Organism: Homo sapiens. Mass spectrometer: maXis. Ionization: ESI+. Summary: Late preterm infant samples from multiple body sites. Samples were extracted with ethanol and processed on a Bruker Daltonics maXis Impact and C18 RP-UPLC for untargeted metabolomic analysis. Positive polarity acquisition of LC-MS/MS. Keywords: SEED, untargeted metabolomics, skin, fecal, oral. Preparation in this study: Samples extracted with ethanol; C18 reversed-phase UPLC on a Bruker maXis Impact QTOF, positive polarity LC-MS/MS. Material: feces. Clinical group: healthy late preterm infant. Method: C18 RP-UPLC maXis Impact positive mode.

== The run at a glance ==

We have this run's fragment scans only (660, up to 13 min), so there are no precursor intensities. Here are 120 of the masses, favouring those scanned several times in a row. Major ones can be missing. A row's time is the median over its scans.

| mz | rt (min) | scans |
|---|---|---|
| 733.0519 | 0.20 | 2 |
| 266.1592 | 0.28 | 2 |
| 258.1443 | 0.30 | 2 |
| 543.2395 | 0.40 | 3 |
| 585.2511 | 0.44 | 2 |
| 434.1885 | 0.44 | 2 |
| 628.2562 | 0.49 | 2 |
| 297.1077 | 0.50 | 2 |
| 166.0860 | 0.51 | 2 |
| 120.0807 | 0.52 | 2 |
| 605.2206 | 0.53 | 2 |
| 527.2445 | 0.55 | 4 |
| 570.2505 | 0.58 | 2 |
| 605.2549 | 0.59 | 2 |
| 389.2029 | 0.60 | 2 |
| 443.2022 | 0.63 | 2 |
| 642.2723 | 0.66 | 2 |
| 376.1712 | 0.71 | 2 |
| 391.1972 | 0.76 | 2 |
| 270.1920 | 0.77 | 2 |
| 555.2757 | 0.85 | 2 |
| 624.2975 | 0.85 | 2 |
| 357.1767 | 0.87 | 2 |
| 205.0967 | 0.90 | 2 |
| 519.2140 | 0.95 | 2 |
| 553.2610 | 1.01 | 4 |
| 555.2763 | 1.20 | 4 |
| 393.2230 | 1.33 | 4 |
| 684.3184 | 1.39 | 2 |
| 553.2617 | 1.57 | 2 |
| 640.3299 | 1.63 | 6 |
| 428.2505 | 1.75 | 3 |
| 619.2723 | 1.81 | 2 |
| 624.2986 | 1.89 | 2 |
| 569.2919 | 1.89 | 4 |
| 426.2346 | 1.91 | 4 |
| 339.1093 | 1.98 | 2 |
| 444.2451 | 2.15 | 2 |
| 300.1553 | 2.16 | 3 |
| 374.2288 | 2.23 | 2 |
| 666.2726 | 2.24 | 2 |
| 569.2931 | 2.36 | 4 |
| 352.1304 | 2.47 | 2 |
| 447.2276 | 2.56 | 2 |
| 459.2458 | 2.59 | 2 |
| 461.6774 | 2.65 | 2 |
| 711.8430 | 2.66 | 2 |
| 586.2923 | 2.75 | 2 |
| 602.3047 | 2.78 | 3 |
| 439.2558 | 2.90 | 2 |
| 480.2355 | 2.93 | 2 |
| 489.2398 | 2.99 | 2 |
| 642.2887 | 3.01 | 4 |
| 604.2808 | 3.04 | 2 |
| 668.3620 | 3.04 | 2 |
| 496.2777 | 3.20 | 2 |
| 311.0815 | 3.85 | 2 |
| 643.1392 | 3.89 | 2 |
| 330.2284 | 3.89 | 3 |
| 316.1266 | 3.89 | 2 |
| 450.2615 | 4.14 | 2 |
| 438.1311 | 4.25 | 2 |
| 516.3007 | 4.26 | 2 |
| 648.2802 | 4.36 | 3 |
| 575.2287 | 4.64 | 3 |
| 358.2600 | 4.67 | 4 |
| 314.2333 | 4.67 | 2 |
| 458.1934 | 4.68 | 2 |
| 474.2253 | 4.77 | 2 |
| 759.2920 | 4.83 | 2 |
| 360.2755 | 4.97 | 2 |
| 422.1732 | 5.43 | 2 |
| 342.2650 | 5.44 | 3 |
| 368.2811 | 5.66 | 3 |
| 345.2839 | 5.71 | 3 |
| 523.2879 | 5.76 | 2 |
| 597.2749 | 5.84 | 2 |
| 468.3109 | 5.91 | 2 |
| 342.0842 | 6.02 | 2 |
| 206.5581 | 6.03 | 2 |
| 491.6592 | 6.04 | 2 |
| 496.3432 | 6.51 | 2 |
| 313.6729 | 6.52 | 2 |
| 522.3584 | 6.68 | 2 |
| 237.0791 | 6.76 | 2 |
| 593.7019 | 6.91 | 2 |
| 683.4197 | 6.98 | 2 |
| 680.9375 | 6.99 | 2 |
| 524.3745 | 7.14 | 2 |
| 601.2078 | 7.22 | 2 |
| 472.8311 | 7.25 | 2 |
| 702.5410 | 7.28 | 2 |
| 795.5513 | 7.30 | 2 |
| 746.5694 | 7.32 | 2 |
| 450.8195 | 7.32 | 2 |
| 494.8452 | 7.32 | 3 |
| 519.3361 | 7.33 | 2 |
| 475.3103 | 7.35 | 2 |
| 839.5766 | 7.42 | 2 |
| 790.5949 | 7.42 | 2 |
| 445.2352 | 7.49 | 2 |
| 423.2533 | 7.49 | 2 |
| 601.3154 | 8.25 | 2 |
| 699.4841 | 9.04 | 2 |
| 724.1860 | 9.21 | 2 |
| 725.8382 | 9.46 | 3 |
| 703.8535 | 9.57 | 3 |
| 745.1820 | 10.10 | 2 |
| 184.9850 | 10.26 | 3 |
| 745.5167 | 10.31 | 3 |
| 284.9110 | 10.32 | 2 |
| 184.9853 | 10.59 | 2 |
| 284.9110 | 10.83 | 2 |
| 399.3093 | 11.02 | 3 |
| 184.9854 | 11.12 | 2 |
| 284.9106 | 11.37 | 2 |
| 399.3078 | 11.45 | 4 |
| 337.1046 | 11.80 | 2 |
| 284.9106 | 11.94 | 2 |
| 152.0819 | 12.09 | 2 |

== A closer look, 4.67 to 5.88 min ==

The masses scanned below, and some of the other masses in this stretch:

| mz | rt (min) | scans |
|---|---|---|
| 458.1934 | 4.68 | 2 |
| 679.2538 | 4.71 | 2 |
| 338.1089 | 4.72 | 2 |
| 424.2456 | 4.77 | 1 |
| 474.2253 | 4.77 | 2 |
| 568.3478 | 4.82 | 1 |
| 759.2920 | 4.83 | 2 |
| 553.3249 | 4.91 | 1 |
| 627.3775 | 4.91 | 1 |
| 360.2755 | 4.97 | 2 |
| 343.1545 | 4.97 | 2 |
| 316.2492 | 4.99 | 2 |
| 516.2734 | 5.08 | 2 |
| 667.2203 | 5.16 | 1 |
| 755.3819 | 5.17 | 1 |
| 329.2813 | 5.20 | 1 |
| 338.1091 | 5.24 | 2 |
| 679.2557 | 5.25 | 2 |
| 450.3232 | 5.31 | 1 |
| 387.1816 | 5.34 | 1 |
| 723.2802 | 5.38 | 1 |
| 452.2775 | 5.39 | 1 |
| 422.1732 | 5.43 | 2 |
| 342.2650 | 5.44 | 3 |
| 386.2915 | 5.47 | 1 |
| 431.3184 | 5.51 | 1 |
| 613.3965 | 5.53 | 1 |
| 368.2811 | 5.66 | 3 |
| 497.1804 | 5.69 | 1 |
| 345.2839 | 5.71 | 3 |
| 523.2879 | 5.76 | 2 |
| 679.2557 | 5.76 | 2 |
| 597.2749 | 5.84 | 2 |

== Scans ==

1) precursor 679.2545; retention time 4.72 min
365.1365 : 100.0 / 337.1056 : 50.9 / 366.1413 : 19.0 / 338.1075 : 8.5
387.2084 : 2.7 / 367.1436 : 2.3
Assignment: Ranked ion formulas (unconfirmed): C40H39O10+ 0.16.

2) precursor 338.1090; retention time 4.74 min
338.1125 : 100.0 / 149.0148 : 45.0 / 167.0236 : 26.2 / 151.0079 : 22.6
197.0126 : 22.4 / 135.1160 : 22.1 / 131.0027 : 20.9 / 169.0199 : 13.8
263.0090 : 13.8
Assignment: Ion formula probably C18H18NaO5+. The selected precursor is its M+1 isotope peak.

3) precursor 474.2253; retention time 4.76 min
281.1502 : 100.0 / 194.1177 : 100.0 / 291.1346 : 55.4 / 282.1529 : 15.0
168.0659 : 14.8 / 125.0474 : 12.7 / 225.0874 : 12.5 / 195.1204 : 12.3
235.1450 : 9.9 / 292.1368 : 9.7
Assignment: Ranked ion formulas (unconfirmed): C24H32N3O7+ 0.20.

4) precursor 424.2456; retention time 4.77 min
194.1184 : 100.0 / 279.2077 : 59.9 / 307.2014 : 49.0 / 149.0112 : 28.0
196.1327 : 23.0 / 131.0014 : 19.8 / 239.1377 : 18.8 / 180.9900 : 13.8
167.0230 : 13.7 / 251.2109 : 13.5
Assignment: Ion formula probably C21H34N3O6+. Another ion of the same compound would help confirm this.
Peak formulas, by exact mass:
194.1184 C11H16NO2+
196.1327 C11H18NO2+
239.1377 C12H19N2O3+
251.2109 C15H27N2O+
279.2077 C16H27N2O2+
307.2014 C17H27N2O3+

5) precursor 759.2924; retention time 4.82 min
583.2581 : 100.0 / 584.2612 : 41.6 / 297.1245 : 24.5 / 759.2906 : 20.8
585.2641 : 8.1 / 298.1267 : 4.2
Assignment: Ion C39H43N4O12+, likely [M+H]+ of C39H42N4O12; structure open. Class: Tetrapyrroles and derivatives. This scan alone may not settle the call.
Peak formulas, by exact mass:
297.1245 C17H17N2O3+
583.2581 C33H35N4O6+
759.2906 C39H43N4O12+ (precursor)

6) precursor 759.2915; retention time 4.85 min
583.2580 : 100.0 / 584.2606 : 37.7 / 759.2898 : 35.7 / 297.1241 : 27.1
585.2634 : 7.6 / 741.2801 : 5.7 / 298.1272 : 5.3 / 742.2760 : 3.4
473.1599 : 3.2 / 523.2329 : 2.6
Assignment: Ion C39H43N4O12+, likely [M+H]+ of C39H42N4O12; structure open. Class: Tetrapyrroles and derivatives. This scan alone may not settle the call.
Peak formulas, by exact mass:
297.1241 C17H17N2O3+
583.2580 C33H35N4O6+
741.2801 C39H41N4O11+ (H2O lost)
759.2898 C39H43N4O12+ (precursor)

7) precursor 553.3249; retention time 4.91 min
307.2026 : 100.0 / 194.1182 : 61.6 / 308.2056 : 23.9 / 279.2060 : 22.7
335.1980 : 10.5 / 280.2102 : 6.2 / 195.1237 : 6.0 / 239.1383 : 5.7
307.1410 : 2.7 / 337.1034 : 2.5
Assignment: Ranked ion formulas (unconfirmed): C27H45N4O8+ 0.18.

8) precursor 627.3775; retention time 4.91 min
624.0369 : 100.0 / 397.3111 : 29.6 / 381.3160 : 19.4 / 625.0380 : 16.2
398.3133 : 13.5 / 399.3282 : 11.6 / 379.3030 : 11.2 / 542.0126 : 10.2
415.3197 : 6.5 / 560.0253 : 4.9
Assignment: Ion formula probably C33H55O11+. Some main peaks are unassigned, so the spectrum may be mixed.

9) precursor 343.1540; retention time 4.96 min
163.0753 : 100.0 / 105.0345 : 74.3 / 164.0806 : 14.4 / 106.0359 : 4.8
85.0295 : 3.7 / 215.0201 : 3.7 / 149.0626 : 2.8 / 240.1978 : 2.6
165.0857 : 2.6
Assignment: [M+H]+ of C20H22O5; best candidate, uncertain: Di(propylene glycol) dibenzoate, CC(COCC(C)OC(=O)c1ccccc1)OC(=O)c1ccccc1. Class: Benzene and substituted derivatives.
Peak formulas, by exact mass:
105.0345 C7H5O+
163.0753 C10H11O2+
Structure candidates for C20H22O5 [M+H]+, most likely first:
Di(propylene glycol) dibenzoate, CC(COCC(C)OC(=O)c1ccccc1)OC(=O)c1ccccc1, p=61%
2-(2-benzoyloxypropoxy)propyl benzoate, CC(COC(=O)c1ccccc1)OCC(C)OC(=O)c1ccccc1, p=11%
3-(3-benzoyloxypropoxy)propyl benzoate, O=C(OCCCOCCCOC(=O)c1ccccc1)c1ccccc1, p=10%
2-(1-benzoyloxypropan-2-yloxy)propyl benzoate, CC(COC(=O)c1ccccc1)OC(C)COC(=O)c1ccccc1, p=9%
not listed, p=9%

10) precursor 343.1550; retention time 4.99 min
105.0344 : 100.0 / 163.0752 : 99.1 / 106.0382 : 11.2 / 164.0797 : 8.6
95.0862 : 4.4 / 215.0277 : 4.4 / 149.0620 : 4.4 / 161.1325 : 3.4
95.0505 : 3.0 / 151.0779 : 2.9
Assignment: [M+H]+ of C20H22O5; best candidate, uncertain: Di(propylene glycol) dibenzoate, CC(COCC(C)OC(=O)c1ccccc1)OC(=O)c1ccccc1. Class: Benzene and substituted derivatives.
Peak formulas, by exact mass:
95.0862 C7H11+
105.0344 C7H5O+
149.0620 C9H9O2+
163.0752 C10H11O2+
Structure candidates for C20H22O5 [M+H]+, most likely first:
Di(propylene glycol) dibenzoate, CC(COCC(C)OC(=O)c1ccccc1)OC(=O)c1ccccc1, p=60%
2-(2-benzoyloxypropoxy)propyl benzoate, CC(COC(=O)c1ccccc1)OCC(C)OC(=O)c1ccccc1, p=11%
3-(3-benzoyloxypropoxy)propyl benzoate, O=C(OCCCOCCCOC(=O)c1ccccc1)c1ccccc1, p=10%
2-(1-benzoyloxypropan-2-yloxy)propyl benzoate, CC(COC(=O)c1ccccc1)OC(C)COC(=O)c1ccccc1, p=9%
not listed, p=10%

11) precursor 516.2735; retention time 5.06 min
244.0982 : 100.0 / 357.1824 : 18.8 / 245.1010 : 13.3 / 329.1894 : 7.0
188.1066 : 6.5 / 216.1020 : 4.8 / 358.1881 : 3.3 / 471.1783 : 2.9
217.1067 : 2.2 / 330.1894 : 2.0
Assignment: Ranked ion formulas (unconfirmed): C25H43NO8P+ 0.12.

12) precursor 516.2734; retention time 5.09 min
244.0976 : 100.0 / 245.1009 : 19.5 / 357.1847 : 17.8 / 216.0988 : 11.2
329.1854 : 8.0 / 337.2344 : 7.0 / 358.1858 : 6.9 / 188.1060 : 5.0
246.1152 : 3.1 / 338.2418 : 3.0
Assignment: Ranked ion formulas (unconfirmed): C25H43NO8P+ 0.12.

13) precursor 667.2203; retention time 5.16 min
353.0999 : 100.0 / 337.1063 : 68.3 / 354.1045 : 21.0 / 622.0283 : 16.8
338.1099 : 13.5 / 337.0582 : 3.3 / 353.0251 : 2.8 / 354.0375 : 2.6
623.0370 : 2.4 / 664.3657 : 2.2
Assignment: Ranked ion formulas (unconfirmed): C31H39O16+ 0.16; C38H35O11+ 0.09.

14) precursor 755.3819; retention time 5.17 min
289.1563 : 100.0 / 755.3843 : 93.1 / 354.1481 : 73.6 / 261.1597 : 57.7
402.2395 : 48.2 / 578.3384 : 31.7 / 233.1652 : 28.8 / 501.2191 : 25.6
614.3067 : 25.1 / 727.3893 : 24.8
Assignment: Ion C38H55N6O8S+, likely [M+H]+ of C38H54N6O8S; structure open.
Peak formulas, by exact mass:
233.1652 C14H21N2O+
261.1597 C15H21N2O2+
727.3893 C37H55N6O7S+ (CO lost)
755.3843 C38H55N6O8S+ (precursor)

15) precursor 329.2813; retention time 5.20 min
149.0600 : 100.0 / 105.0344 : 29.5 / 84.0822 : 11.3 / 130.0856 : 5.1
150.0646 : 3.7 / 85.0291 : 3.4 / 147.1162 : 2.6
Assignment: Ion formula probably C18H37N2O3+. Class: Carboxylic acids and derivatives. This scan alone may not settle the call.
Peak formulas, by exact mass:
84.0822 C5H10N+
105.0344 C7H5O+
130.0856 C6H12NO2+
149.0600 C9H9O2+
Structure candidates for C18H36N2O3 [M+H]+, most likely first:
Lauroyl Lysine, CCCCCCCCCCCC(=O)NCCCCC(N)C(=O)O, p=6%
Lys-C12:0, CCCCCCCCCCCC(=O)NC(CCCCN)C(=O)O, p=5%
not listed, p=89%

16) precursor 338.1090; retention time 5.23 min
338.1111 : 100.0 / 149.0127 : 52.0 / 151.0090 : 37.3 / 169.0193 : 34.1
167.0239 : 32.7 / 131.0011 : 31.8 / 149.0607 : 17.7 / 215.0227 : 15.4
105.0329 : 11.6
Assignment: Ion formula probably C18H18NaO5+. The selected precursor is its M+1 isotope peak.

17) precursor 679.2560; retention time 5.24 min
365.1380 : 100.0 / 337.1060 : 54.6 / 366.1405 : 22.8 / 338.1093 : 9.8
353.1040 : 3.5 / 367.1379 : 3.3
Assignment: Ranked ion formulas (unconfirmed): C40H39O10+ 0.20.

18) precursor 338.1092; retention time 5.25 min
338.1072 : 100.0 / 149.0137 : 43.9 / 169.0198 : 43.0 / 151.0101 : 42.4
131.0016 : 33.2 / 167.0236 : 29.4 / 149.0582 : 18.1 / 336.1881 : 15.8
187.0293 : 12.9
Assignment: Ion formula probably C18H18NaO5+. The selected precursor is its M+1 isotope peak.

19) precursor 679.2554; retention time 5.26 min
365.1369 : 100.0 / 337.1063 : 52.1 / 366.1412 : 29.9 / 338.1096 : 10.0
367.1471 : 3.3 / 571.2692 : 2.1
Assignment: Ranked ion formulas (unconfirmed): C40H39O10+ 0.15.

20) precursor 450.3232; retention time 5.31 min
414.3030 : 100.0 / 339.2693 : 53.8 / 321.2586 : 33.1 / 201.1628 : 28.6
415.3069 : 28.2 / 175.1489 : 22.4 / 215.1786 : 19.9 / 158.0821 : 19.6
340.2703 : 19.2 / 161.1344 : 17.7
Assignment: [M+H]+ of C26H43NO5; probably glycodeoxycholic acid, CC(CCC(=O)NCC(=O)O)C1CCC2C3CCC4CC(O)CCC4(C)C3CC(O)C12C or a near isomer. Class: Steroids and steroid derivatives.
Peak formulas, by exact mass:
158.0821 C7H12NO3+
161.1344 C12H17+
175.1489 C13H19+
201.1628 C15H21+
215.1786 C16H23+
321.2586 C24H33+
339.2693 C24H35O+
414.3030 C26H40NO3+ (2 H2O lost)
Structure candidates for C26H43NO5 [M+H]+, most likely first:
glycodeoxycholic acid, CC(CCC(=O)NCC(=O)O)C1CCC2C3CCC4CC(O)CCC4(C)C3CC(O)C12C, p=22%
not listed, p=78%

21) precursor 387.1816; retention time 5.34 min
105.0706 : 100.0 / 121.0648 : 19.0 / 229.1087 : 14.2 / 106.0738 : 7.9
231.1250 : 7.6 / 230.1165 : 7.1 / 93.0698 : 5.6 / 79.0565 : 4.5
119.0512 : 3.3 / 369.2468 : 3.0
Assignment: Ion C22H27O6+, likely [M+H]+ of C22H26O6; structure open.
Peak formulas, by exact mass:
93.0698 C7H9+
105.0706 C8H9+
121.0648 C8H9O+
229.1087 C11H17O5+
231.1250 C11H19O5+
Structure candidates for C22H26O6 [M+H]+, most likely first:
Cc1ccc(C2OC3COC(c4ccc(C)cc4)OC3C(C(O)CO)O2)cc1, p=51%
Cc1ccc(C2OCC(C3OC(c4ccc(C)cc4)OC3C(O)CO)O2)cc1, p=5%
Cc1ccc(C2OCC(C(O)C(O)C3COC(c4ccc(C)cc4)O3)O2)cc1, p=4%
not listed, p=40%

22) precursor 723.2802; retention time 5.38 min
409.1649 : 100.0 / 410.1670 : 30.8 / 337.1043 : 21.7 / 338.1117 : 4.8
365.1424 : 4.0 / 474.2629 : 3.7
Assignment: Ranked ion formulas (unconfirmed): C42H43O11+ 0.14.

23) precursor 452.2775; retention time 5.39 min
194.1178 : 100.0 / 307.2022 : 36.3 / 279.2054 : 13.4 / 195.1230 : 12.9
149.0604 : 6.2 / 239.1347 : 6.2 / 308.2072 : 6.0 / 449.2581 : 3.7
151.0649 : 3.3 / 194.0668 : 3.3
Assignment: Ranked ion formulas (unconfirmed): C21H43NO7P+ 0.28; C23H38N3O6+ 0.11.

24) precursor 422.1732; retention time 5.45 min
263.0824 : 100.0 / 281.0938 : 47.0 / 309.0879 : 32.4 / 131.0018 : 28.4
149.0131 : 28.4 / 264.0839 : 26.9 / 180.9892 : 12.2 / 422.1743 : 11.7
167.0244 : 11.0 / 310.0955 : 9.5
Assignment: Ion C23H24N3O5+, likely [M+H]+ of C23H23N3O5; structure open.
Peak formulas, by exact mass:
263.0824 C16H11N2O2+
309.0879 C17H13N2O4+
422.1743 C23H24N3O5+ (precursor)
Structure candidates for C23H23N3O5 [M+H]+, most likely first:
CC(C)CC(NC(=O)c1cc2c([nH]c3ccccc32)c(-c2ccc(CO)o2)n1)C(=O)O (in silico), p=11%
CCC(C)C(NC(=O)c1cc2c([nH]c3ccccc32)c(-c2ccc(CO)o2)n1)C(=O)O (in silico), p=8%
not listed, p=81%

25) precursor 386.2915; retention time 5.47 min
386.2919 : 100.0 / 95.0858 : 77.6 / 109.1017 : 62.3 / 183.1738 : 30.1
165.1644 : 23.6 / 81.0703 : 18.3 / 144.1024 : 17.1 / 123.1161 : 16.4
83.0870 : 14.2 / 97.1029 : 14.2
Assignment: Ion C21H40NO5+, likely [M+H]+ of C21H39NO5; structure open.
Peak formulas, by exact mass:
81.0703 C6H9+
83.0870 C6H11+
95.0858 C7H11+
97.1029 C7H13+
109.1017 C8H13+
123.1161 C9H15+
144.1024 C7H14NO2+
165.1644 C12H21+
183.1738 C12H23O+
386.2919 C21H40NO5+ (precursor)

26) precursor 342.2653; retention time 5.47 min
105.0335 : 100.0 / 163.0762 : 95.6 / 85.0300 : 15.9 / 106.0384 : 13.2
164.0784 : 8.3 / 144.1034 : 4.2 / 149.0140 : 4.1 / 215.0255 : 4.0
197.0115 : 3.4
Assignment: Tentatively the lipid CAR 12:1 (C19H36NO4, [M]+). This scan alone may not settle the call.
Peak formulas, by exact mass:
85.0300 C4H5O2+
105.0335 C7H5O+
144.1034 C7H14NO2+
163.0762 C10H11O2+

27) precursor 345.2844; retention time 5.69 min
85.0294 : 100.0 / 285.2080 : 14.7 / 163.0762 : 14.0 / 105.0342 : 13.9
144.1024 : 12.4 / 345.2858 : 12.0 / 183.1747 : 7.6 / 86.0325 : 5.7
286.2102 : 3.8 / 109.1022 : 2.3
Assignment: Ion formula probably C19H38NO4+. The selected precursor is its M+1 isotope peak.

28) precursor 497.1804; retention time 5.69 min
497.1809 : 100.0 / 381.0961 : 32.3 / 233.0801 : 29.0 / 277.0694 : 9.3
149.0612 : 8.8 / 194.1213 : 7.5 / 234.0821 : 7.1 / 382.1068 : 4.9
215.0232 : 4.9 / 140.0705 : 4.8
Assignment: Ion C25H30NaO9+, likely [M+Na]+ of C25H30O9; structure open. Class: Benzene and substituted derivatives.
Peak formulas, by exact mass:
149.0612 C9H9O2+
381.0961 C19H18NaO7+
497.1809 C25H30NaO9+ (precursor)

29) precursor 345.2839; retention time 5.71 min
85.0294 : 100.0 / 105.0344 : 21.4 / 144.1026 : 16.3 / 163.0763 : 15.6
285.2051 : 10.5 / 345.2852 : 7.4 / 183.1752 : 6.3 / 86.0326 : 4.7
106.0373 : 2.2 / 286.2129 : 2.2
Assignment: Ion formula probably C19H38NO4+. The selected precursor is its M+1 isotope peak.

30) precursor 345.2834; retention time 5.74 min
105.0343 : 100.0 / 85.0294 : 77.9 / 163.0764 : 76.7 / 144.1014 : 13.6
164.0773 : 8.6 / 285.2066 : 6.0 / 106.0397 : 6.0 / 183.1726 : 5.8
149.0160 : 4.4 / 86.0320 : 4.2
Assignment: Ion formula probably C19H38NO4+. The selected precursor is its M+1 isotope peak.

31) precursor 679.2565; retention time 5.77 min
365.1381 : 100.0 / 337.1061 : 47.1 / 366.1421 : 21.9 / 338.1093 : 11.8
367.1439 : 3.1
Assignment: Ranked ion formulas (unconfirmed): C40H39O10+ 0.16.

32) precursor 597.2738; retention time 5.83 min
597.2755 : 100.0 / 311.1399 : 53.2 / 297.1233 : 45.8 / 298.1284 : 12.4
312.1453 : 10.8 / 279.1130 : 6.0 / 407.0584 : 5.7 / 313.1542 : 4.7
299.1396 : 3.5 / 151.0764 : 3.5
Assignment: Ion C34H37N4O6+, likely [M+H]+ of C34H36N4O6; structure open. Class: Tetrapyrroles and derivatives.
Peak formulas, by exact mass:
151.0764 C9H11O2+
299.1396 C17H19N2O3+
311.1399 C18H19N2O3+
597.2755 C34H37N4O6+ (precursor)
Structure candidates for C34H36N4O6 [M+H]+, most likely first:
C=CC1=C(C)C(C=c2[nH]c(=Cc3[nH]c(C=C4NC(=O)C(C)=C4C=C)c(C)c3CCC(=O)O)c(CCC(=O)OC)c2C)=NC1=O (in silico), p=5%
C=CC1=C(C)C(C=c2[nH]c(=Cc3[nH]c(C=C4NC(=O)C(C)=C4C=C)c(C)c3CCC(=O)OC)c(CCC(=O)O)c2C)=NC1=O (in silico), p=5%
not listed, p=90%

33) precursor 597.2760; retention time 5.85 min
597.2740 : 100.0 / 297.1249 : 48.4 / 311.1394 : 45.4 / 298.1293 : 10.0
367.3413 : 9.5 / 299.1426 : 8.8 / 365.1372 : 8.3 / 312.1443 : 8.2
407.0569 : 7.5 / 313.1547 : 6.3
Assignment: Ion C34H37N4O6+, likely [M+H]+ of C34H36N4O6; structure open. Class: Tetrapyrroles and derivatives. This scan alone may not settle the call.

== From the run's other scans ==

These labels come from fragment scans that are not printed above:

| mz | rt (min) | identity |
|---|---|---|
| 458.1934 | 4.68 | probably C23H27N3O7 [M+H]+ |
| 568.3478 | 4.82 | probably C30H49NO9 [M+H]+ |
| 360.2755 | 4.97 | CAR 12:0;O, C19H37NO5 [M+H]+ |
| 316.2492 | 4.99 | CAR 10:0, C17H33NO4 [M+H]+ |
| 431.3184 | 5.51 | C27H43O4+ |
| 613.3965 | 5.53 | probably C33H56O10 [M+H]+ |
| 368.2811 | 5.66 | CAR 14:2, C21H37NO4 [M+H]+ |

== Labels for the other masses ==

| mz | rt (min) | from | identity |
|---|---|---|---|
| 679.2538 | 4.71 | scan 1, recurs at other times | no label (perhaps background, or a peak's tail) |
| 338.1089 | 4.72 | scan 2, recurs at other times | perhaps an isotope peak of C18H18NaO5+ (perhaps background, or a peak's tail) |
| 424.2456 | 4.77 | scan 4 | tentatively C21H34N3O6+ |
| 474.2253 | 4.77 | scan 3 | no label |
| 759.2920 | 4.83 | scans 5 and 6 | probably C39H42N4O12 [M+H]+ |
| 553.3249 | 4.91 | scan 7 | no label |
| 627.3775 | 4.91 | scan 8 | tentatively C33H55O11+ (the spectrum may be mixed) |
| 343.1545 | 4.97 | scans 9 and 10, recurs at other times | tentatively Di(propylene glycol) dibenzoate, C20H22O5 [M+H]+, usually a lab contaminant (perhaps background, or a peak's tail) |
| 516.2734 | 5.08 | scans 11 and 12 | no label |
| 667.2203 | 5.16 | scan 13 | no label |
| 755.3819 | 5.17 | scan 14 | probably C38H54N6O8S [M+H]+ |
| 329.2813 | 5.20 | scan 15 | tentatively C18H37N2O3+ |
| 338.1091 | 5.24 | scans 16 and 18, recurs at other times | perhaps an isotope peak of C18H18NaO5+ (perhaps background, or a peak's tail) |
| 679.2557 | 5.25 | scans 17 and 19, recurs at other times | no label (perhaps background, or a peak's tail) |
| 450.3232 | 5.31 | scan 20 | likely glycodeoxycholic acid or an isomer, C26H43NO5 [M+H]+ |
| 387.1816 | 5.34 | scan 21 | probably C22H26O6 [M+H]+ |
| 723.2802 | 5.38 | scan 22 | no label |
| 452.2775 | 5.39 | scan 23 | no label |
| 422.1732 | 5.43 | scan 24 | probably C23H23N3O5 [M+H]+ |
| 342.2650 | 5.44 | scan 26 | tentatively CAR 12:1, C19H36NO4 [M]+ |
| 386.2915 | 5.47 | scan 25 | probably C21H39NO5 [M+H]+ |
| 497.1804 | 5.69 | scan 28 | probably C25H30O9 [M+Na]+ |
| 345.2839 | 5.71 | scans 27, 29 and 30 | perhaps an isotope peak of C19H38NO4+ |
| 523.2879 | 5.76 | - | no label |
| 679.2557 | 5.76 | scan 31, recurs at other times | no label (perhaps background, or a peak's tail) |
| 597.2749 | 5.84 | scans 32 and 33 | probably C34H36N4O6 [M+H]+ |